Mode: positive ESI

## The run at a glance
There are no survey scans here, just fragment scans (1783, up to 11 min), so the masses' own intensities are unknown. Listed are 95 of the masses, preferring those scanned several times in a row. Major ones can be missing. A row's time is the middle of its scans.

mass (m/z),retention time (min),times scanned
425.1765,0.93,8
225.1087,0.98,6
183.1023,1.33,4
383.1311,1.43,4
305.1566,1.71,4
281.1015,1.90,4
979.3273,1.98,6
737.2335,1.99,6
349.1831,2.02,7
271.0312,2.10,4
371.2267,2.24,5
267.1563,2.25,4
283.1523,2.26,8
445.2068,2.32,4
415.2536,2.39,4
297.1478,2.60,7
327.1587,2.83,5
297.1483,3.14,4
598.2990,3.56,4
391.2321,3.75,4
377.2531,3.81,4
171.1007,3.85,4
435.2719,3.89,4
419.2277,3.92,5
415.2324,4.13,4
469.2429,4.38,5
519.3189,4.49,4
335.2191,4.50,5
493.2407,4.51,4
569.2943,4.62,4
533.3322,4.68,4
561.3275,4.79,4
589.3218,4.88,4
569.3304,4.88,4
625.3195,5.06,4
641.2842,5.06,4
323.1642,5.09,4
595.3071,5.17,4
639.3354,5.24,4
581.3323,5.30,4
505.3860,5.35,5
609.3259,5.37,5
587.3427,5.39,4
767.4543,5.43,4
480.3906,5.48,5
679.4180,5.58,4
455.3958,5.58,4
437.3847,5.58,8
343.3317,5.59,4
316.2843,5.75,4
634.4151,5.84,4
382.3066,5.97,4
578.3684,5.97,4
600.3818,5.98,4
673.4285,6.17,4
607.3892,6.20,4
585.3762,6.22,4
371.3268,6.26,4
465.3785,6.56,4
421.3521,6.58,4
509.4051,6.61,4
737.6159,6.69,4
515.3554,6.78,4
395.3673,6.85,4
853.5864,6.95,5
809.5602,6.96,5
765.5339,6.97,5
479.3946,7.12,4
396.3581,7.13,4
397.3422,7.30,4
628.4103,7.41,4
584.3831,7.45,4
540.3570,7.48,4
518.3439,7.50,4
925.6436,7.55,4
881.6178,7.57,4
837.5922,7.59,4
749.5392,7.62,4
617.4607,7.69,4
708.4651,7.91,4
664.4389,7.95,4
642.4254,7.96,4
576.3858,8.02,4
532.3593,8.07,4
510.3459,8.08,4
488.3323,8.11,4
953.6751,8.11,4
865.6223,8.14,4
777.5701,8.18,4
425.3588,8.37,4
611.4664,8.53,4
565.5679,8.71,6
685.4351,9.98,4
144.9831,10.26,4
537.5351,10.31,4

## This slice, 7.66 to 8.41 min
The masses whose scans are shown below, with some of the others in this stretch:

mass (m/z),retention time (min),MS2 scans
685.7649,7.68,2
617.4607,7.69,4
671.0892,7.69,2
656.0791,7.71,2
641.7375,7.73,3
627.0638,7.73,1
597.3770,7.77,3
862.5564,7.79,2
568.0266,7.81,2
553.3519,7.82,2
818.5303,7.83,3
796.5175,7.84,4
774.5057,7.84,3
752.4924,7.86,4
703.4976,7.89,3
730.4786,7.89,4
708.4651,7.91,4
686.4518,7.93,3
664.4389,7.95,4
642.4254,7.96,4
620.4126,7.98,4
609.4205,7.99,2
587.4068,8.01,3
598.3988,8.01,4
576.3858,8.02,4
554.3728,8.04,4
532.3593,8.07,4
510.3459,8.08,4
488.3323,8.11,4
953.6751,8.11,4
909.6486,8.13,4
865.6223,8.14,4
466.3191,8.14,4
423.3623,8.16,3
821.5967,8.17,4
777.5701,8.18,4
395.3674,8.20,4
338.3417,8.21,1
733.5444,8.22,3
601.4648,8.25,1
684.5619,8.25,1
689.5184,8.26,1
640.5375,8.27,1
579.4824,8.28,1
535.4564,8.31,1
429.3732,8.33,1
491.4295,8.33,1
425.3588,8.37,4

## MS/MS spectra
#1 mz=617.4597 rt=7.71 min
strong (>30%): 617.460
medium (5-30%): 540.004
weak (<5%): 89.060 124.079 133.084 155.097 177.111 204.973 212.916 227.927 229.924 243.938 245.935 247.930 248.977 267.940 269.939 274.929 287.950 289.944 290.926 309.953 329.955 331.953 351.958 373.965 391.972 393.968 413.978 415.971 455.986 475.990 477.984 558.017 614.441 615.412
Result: Best ion formula, uncertain: C32H66NaO9+. This ion alone may not settle the call.

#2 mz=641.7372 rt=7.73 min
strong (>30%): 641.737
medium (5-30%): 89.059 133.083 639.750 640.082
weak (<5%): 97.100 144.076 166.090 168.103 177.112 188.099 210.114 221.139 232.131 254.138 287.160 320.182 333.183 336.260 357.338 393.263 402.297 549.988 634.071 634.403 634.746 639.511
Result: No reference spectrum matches. No confident formula. Low-mass fragments fit 144.076 C5H10N3O2+, 97.100 C7H13+, 89.059 C4H9O2+.

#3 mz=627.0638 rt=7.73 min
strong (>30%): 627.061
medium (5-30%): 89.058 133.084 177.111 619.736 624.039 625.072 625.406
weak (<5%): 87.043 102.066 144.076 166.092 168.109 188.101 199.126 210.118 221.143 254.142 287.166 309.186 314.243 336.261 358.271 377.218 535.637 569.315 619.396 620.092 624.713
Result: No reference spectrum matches. No confident formula. Low-mass fragments fit 102.066 C3H8N3O+, 87.043 C4H7O2+.

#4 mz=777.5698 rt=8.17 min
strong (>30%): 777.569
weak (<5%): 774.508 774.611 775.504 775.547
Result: Best ion formula, uncertain: C40H82NaO12+. This ion alone may not settle the call.

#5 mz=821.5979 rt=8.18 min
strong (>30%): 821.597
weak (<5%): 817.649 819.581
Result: Best ion formula, uncertain: C42H86NaO13+. This ion alone may not settle the call.

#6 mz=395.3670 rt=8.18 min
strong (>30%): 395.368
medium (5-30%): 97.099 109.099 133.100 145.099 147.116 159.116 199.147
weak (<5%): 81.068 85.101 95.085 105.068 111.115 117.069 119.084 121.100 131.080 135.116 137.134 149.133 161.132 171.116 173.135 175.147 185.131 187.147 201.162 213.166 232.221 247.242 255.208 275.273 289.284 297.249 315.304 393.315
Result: Best ion formula, uncertain: C29H47+. This scan alone may not settle the call.

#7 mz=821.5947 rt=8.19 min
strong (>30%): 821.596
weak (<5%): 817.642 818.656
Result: Best ion formula, uncertain: C42H86NaO13+. This ion alone may not settle the call.

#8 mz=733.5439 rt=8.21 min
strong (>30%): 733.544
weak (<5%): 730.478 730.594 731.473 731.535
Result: Best ion formula, uncertain: C38H78NaO11+. This ion alone may not settle the call.

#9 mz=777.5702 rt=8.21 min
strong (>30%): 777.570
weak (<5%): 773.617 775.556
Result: The ion is C40H82NaO12+. This ion alone may not settle the call.

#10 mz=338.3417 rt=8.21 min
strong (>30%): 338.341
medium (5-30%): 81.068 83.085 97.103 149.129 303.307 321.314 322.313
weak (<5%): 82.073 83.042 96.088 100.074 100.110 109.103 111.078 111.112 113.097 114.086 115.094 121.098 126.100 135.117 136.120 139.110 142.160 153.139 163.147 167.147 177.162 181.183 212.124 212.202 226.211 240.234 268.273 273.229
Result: The ion is C22H44NO+.

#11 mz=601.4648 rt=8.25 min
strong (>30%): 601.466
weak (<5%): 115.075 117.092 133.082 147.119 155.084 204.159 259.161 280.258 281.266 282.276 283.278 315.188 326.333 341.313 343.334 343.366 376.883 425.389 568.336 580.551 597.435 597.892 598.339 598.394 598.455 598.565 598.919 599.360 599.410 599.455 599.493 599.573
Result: Best ion formula, uncertain: C32H66NaO8+. This ion alone may not settle the call.

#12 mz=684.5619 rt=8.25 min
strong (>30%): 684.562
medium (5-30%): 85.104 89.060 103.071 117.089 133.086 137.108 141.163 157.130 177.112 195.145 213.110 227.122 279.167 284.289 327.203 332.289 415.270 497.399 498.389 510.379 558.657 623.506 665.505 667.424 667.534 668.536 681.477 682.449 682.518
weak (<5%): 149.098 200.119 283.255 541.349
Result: Best ion formula, uncertain: C36H78NO10+.

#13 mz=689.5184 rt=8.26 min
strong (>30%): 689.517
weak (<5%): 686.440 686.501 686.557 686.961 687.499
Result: Best ion formula, uncertain: C36H74NaO10+. This ion alone may not settle the call.

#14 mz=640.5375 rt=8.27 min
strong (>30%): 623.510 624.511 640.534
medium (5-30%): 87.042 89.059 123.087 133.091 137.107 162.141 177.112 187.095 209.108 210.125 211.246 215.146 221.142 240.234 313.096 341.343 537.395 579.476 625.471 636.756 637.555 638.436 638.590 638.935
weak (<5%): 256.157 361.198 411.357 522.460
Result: Best ion formula, uncertain: C34H74NO9+. This scan alone may not settle the call.

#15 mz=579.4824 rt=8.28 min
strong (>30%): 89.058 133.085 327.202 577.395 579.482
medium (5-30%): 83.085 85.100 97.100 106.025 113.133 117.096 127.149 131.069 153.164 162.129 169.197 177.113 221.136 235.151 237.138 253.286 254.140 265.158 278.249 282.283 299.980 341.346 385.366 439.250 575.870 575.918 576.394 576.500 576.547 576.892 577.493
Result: Ion C32H67O8+, likely [M+H]+ of C32H66O8; structure open.

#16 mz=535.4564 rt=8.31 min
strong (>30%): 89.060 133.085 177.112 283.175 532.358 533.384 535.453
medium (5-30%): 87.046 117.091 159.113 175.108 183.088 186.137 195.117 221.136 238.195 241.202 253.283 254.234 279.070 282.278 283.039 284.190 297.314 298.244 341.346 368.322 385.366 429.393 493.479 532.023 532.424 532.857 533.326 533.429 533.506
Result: Ion C30H63O7+, likely [M+H]+ of C30H62O7; structure open.

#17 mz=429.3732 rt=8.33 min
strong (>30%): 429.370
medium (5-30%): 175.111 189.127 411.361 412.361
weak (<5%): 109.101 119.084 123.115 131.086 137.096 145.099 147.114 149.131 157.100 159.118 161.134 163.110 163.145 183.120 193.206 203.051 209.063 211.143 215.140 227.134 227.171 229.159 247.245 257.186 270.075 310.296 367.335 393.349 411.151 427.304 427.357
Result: The ion is C29H49O2+.

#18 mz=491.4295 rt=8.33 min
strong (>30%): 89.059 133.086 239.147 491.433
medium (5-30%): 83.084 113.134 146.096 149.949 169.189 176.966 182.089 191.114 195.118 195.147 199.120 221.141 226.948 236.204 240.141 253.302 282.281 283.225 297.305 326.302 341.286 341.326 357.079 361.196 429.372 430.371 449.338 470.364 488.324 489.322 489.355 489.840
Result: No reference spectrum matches. No confident formula. Low-mass fragments fit 146.096 C10H12N+, 133.086 C6H13O3+, 89.059 C4H9O2+.

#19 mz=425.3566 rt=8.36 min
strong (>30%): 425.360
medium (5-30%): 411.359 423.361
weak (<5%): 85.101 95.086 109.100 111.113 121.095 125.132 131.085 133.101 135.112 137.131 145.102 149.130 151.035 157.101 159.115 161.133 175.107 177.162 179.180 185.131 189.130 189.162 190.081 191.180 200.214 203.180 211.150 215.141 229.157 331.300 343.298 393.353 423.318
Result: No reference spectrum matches. No confident formula. Low-mass fragments fit 157.101 C12H13+, 133.101 C10H13+, 131.085 C10H11+, 125.132 C9H17+, 109.100 C8H13+, 95.086 C7H11+, 85.101 C6H13+.

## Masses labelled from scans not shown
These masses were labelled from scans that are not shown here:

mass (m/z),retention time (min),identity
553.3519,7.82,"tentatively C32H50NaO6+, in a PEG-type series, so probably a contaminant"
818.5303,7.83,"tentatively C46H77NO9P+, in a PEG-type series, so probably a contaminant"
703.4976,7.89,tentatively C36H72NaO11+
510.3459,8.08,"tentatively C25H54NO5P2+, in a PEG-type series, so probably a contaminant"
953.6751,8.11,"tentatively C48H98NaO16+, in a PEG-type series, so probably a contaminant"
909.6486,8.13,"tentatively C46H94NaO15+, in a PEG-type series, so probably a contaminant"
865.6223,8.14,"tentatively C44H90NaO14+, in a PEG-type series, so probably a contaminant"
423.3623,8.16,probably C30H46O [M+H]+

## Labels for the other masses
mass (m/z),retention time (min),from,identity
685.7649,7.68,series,"likely a PEG-type polymer or detergent, one of a series with steps of C2H4O"
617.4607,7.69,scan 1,tentatively C32H66NaO9+
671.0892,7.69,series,"likely a PEG-type polymer or detergent, one of a series with steps of C2H4O"
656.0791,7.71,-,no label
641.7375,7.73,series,"likely a PEG-type polymer or detergent, one of a series with steps of C2H4O"
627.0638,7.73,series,"likely a PEG-type polymer or detergent, one of a series with steps of C2H4O"
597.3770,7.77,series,"likely a PEG-type polymer or detergent, one of a series with steps of C2H4O"
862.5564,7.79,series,"likely a PEG-type polymer or detergent, one of a series with steps of C2H4O"
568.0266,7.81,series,"likely a PEG-type polymer or detergent, one of a series with steps of C2H4O"
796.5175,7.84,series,"likely a PEG-type polymer or detergent, one of a series with steps of C2H4O"
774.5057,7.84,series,"likely a PEG-type polymer or detergent, one of a series with steps of C2H4O"
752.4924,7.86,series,"likely a PEG-type polymer or detergent, one of a series with steps of C2H4O"
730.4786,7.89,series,"likely a PEG-type polymer or detergent, one of a series with steps of C2H4O"
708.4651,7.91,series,"likely a PEG-type polymer or detergent, one of a series with steps of C2H4O"
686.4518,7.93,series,"likely a PEG-type polymer or detergent, one of a series with steps of C2H4O"
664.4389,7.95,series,"likely a PEG-type polymer or detergent, one of a series with steps of C2H4O"
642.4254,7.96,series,"likely a PEG-type polymer or detergent, one of a series with steps of C2H4O"
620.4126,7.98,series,"likely a PEG-type polymer or detergent, one of a series with steps of C2H4O"
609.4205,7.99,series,"likely a PEG-type polymer or detergent, one of a series with steps of C2H4O"
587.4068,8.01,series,"likely a PEG-type polymer or detergent, one of a series with steps of C2H4O"
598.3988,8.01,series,"likely a PEG-type polymer or detergent, one of a series with steps of C2H4O"
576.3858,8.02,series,"likely a PEG-type polymer or detergent, one of a series with steps of C2H4O"
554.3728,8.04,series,"likely a PEG-type polymer or detergent, one of a series with steps of C2H4O"
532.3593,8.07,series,"likely a PEG-type polymer or detergent, one of a series with steps of C2H4O"
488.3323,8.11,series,"likely a PEG-type polymer or detergent, one of a series with steps of C2H4O"
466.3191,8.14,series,"likely a PEG-type polymer or detergent, one of a series with steps of C2H4O"
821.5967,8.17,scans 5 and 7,"tentatively C42H86NaO13+, in a PEG-type series, so probably a contaminant"
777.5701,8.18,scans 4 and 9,"tentatively C40H82NaO12+, in a PEG-type series, so probably a contaminant"
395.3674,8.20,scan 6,tentatively C29H47+
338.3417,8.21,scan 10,probably C22H44NO+
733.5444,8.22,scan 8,"tentatively C38H78NaO11+, in a PEG-type series, so probably a contaminant"
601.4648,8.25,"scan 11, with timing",probably [M+Na]+ of the molecule that gives 579.4824 (C32H66O8)
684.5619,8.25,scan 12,tentatively C36H78NO10+
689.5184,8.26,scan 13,"tentatively C36H74NaO10+, in a PEG-type series, so probably a contaminant"
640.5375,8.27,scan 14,tentatively C34H74NO9+
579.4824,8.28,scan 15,probably C32H66O8 [M+H]+
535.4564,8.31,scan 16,probably C30H62O7 [M+H]+
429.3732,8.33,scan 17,probably C29H49O2+
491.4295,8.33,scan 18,no label
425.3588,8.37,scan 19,no label

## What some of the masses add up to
- At 8.28 min, 2 masses probably come from one molecule, C32H66O8: 579.4824 [M+H]+ and 601.4648 [M+Na]+.